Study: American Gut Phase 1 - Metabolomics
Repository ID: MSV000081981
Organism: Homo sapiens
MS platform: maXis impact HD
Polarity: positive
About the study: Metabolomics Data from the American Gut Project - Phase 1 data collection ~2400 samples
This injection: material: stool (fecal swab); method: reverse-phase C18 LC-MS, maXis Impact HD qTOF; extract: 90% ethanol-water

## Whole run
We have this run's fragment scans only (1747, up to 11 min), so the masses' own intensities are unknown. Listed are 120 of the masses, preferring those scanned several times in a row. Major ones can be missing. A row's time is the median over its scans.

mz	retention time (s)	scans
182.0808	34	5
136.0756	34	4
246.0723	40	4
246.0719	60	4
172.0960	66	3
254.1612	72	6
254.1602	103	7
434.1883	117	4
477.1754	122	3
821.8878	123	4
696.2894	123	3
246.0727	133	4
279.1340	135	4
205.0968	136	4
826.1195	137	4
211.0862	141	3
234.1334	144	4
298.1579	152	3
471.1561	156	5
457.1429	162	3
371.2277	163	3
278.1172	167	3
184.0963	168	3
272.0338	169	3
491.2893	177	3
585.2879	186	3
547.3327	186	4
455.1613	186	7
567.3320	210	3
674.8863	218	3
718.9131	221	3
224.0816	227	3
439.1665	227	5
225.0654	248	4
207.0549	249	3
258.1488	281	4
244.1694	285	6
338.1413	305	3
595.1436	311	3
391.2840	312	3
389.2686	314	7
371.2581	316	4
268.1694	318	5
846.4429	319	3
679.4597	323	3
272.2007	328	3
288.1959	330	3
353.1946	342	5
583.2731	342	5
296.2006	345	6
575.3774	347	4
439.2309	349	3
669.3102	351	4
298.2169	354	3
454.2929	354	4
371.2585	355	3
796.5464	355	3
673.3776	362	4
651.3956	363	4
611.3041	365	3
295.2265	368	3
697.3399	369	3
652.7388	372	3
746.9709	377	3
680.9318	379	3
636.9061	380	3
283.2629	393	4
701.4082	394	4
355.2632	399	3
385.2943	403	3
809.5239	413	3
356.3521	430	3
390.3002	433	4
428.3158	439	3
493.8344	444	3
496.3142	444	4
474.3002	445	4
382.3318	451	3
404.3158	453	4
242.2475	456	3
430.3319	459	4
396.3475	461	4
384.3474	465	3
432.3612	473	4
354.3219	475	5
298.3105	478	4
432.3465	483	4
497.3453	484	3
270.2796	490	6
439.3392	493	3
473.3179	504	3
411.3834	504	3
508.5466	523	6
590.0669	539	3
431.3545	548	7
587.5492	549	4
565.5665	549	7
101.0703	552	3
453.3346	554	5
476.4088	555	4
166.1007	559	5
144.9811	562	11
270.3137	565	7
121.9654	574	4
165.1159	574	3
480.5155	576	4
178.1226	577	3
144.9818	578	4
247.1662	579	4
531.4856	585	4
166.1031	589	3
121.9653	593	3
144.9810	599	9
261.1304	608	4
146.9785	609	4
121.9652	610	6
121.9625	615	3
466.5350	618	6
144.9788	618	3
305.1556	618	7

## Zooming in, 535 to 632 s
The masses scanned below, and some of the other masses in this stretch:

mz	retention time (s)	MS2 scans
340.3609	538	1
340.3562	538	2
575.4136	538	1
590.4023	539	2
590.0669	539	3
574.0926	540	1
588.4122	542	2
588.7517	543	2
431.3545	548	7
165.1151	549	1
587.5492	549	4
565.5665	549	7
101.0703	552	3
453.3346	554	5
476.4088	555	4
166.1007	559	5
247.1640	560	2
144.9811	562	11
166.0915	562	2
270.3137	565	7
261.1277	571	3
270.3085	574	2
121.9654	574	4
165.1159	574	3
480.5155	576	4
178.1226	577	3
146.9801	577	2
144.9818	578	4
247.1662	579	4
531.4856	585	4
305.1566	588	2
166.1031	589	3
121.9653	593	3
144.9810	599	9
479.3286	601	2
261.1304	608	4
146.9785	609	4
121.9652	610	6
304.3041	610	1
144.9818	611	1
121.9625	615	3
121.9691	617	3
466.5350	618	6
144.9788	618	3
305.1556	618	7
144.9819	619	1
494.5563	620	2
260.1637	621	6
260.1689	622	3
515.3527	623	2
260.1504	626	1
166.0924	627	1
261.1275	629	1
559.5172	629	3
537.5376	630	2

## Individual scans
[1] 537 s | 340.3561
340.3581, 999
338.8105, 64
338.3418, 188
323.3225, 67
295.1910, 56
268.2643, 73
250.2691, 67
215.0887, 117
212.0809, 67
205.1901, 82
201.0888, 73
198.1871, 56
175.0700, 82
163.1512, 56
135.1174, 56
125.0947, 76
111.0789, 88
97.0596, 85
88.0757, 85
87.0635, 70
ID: Ion formula probably C22H46NO+. This scan alone may not settle the call.

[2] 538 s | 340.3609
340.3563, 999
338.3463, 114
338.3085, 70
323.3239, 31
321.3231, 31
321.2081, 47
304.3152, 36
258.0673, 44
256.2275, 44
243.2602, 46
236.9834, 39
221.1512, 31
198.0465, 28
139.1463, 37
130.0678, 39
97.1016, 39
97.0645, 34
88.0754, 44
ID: Fragments with one fitting formula: 97.1016 C7H13+, 88.0754 C4H10NO+. No formula scored well. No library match.

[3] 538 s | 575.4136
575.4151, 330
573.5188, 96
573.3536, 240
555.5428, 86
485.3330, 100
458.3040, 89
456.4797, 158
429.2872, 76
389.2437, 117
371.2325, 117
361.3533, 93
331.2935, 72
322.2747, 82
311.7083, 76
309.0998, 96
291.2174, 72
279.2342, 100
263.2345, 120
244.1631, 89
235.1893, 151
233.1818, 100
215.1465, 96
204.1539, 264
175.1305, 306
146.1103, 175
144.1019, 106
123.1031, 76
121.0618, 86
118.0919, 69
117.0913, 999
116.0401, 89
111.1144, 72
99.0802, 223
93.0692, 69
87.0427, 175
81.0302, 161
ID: Fragments with one fitting formula: 144.1019 C7H14NO2+, 117.0913 C6H13O2+, 93.0692 C7H9+. No formula scored well. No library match.

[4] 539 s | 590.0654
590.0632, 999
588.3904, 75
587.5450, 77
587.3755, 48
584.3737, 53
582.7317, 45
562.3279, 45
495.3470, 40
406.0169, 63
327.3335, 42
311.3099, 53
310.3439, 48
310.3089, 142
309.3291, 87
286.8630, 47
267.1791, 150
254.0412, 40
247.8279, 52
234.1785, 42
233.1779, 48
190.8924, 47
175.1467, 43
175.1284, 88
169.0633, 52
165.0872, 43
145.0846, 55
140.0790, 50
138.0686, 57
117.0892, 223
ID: Likely inorganic or metal-containing ion. This scan alone may not settle the call.

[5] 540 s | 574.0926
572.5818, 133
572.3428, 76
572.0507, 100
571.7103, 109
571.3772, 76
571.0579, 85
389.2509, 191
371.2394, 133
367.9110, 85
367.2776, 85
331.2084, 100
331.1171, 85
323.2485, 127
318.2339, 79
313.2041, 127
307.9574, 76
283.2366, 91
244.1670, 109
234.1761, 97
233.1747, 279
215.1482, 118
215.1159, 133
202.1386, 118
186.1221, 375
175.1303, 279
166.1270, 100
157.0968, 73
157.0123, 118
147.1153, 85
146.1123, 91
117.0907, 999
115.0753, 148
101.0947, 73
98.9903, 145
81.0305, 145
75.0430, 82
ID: Fragments with one fitting formula: 115.0753 C6H11O2+, 75.0430 C3H7O2+. No formula scored well. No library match.

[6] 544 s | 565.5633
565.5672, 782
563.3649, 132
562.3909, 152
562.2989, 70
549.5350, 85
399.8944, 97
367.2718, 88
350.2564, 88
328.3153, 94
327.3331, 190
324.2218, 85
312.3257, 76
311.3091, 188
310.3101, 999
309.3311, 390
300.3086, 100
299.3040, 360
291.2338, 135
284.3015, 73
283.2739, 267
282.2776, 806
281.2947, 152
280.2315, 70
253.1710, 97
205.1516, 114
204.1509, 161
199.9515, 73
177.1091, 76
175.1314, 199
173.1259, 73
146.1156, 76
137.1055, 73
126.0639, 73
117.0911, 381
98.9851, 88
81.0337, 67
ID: Likely N-[2-(hexadecanoylamino)ethyl]octadecanamide, CCCCCCCCCCCCCCCCCC(=O)NCCNC(=O)CCCCCCCCCCCCCCC or a close isomer (C36H72N2O2, [M+H]+). Likely class: Fatty Acyls. This scan alone may not settle the call.
Annotated peaks:
- 81.0337 C5H5O+
- 117.0911 C6H13O2+
- 204.1509 C14H20O+•
- 281.2947 C18H37N2+
- 282.2776 C18H36NO+
- 283.2739 C17H35N2O+
- 299.3040 C18H39N2O+
- 310.3101 C20H40NO+
- 312.3257 C20H42NO+
- 549.5350 C35H69N2O2+
- 565.5672 C36H73N2O2+ precursor

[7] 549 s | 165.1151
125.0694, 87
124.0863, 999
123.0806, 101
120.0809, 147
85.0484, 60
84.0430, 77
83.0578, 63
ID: Fragments with one fitting formula: 123.0806 C8H11O+, 120.0809 C8H10N+. No formula scored well. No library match.

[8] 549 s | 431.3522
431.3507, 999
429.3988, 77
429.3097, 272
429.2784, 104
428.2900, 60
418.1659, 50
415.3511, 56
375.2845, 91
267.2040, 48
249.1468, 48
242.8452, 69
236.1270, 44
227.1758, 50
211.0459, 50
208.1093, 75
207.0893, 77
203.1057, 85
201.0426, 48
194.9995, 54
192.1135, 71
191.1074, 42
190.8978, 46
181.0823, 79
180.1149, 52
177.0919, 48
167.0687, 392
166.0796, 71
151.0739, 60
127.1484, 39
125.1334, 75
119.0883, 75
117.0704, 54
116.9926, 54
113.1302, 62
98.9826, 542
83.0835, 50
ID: Ion formula probably C28H47O3+. This scan alone may not settle the call.

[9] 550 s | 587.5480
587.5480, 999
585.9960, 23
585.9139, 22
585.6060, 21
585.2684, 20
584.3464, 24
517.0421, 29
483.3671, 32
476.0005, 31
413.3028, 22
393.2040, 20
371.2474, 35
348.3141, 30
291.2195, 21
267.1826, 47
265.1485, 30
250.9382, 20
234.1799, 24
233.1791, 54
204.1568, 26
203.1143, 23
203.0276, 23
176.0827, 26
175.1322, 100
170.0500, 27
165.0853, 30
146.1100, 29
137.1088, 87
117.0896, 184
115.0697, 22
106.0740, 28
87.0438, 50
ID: Comes out with scan 6, and the two masses fit one molecule, C36H72N2O2, as [M+H]+ there and [M+Na]+ here. So this ion is probably C36H72N2NaO2+.

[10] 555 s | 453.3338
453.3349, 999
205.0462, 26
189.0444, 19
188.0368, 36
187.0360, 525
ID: Ion formula probably C30H45O3+. This scan alone may not settle the call.

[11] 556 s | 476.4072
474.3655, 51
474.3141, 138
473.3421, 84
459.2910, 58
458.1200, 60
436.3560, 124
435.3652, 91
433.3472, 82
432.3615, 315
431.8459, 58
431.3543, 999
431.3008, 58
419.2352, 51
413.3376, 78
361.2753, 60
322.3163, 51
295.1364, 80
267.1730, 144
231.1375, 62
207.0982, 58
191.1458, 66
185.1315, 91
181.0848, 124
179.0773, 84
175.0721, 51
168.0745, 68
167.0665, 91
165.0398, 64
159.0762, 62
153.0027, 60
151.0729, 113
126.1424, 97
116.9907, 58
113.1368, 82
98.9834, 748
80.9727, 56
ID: Ion formula probably C30H54NO3+. This scan alone may not settle the call.

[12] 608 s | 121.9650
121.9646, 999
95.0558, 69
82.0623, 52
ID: Likely inorganic or metal-containing ion. This scan alone may not settle the call.

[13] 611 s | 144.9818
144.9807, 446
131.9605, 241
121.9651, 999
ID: Likely inorganic or metal-containing ion.

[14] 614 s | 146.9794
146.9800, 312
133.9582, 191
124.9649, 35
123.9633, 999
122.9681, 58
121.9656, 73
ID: Likely inorganic or metal-containing ion.

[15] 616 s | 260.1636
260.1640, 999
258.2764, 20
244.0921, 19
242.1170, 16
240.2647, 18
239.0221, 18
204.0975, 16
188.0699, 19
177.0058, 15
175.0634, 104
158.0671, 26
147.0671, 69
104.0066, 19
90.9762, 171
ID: Ion formula probably C16H22NO2+.

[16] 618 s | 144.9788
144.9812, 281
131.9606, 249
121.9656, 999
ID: Likely inorganic or metal-containing ion. This scan alone may not settle the call.

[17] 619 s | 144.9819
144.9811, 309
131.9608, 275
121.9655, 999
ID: Likely inorganic or metal-containing ion.

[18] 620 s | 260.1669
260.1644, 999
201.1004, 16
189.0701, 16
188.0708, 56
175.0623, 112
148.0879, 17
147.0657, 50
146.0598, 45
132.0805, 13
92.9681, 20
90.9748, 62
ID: Ion formula probably C16H22NO2+.
Annotated peaks:
- 132.0805 C9H10N+
- 146.0598 C9H8NO+
- 148.0879 C10H12O+•
- 175.0623 C10H9NO2+•
- 188.0708 C11H10NO2+
- 260.1644 C16H22NO2+ precursor
Structure candidates for C16H21NO2 [M+H]+, most likely first:
- 0.19 2-heptyl-3-hydroxy-4(1H)-Quinolone, CCCCCCCc1nc2ccccc2c(O)c1O
- 0.81 something else

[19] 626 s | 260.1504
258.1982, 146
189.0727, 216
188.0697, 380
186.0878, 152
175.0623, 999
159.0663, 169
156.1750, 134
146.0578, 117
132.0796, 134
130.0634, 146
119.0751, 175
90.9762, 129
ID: Fragments with one fitting formula: 156.1750 C10H22N+. No formula scored well. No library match.

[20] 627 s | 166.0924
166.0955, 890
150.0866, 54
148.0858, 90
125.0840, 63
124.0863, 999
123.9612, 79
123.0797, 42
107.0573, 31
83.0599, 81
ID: No formula scored well. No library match.

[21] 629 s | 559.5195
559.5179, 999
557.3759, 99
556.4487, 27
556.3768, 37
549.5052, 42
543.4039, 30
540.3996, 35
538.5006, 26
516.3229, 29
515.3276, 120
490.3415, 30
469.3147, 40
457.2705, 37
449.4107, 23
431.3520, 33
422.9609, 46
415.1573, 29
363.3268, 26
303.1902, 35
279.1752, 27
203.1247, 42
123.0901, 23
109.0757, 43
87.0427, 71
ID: Ion formula probably C34H68N2NaO2+. Another ion of the same compound would help confirm this.

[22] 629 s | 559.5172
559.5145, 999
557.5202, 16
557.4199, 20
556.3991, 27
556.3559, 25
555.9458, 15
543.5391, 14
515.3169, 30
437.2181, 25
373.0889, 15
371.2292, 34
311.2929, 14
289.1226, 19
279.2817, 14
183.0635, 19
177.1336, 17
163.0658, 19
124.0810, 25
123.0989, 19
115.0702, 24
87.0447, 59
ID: Ion formula probably C34H68N2NaO2+. Another ion of the same compound would help confirm this.

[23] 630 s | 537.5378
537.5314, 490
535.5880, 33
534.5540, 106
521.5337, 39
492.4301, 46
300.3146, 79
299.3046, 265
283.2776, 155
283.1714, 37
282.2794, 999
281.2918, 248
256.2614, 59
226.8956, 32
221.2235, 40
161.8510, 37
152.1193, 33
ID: Likely formula C34H68N2O2 ([M+H]+, ion C34H69N2O2+). This scan alone may not settle the call.
Annotated peaks:
- 256.2614 C16H34NO+
- 282.2794 C18H36NO+
- 299.3046 C18H39N2O+
- 537.5314 C34H69N2O2+ precursor
Structure candidates for C34H68N2O2 [M+H]+, most likely first:
- 0.45 N-[2-(hexadecanoylamino)ethyl]hexadecanamide, CCCCCCCCCCCCCCCC(=O)NCCNC(=O)CCCCCCCCCCCCCCC
- 0.55 something else

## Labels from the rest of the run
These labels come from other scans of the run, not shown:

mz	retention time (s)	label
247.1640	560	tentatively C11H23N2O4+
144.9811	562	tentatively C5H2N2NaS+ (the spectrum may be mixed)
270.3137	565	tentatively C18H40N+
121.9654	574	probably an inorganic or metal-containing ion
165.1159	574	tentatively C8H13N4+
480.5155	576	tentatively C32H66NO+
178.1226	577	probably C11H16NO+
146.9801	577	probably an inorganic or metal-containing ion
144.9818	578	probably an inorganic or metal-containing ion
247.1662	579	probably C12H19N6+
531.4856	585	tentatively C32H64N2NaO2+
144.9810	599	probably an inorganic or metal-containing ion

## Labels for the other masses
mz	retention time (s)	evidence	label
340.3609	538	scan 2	unlabelled
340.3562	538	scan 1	tentatively C22H46NO+
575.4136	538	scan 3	unlabelled
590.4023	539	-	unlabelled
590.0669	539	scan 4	probably an inorganic or metal-containing ion
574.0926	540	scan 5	unlabelled
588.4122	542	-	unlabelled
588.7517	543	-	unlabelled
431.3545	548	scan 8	tentatively C28H47O3+
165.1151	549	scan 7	unlabelled
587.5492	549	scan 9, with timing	probably [M+Na]+ of the molecule that gives 565.5665 (likely N-[2-(hexadecanoylamino)ethyl]octadecanamide or an isomer), usually a lab contaminant
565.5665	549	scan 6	likely N-[2-(hexadecanoylamino)ethyl]octadecanamide or an isomer, C36H72N2O2 [M+H]+, usually a lab contaminant
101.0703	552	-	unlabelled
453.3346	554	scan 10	tentatively C30H45O3+
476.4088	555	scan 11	tentatively C30H54NO3+
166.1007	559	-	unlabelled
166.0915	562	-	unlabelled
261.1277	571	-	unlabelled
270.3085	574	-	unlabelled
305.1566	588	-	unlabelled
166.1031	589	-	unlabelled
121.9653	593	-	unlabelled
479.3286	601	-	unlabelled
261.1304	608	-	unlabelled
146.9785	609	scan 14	probably an inorganic or metal-containing ion
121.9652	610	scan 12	probably an inorganic or metal-containing ion
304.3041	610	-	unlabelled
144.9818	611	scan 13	probably an inorganic or metal-containing ion
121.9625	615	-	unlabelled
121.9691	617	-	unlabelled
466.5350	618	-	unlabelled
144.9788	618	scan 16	probably an inorganic or metal-containing ion
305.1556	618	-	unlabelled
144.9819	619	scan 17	probably an inorganic or metal-containing ion
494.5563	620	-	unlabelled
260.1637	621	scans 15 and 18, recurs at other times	tentatively C16H22NO2+ (perhaps background, or a peak's tail)
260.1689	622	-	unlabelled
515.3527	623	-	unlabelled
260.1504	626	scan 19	unlabelled
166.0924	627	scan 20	unlabelled
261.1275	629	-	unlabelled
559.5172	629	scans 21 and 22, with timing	probably [M+Na]+ of the molecule that gives 537.5376 (C34H68N2O2)
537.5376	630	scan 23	probably C34H68N2O2 [M+H]+

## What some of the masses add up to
- At 549 s, 2 masses probably come from one molecule, likely N-[2-(hexadecanoylamino)ethyl]octadecanamide or an isomer (C36H72N2O2), usually a lab contaminant: 565.5665 [M+H]+ and 587.5492 [M+Na]+.
- At 630 s, 2 masses probably come from one molecule, C34H68N2O2: 537.5376 [M+H]+ and 559.5172 [M+Na]+.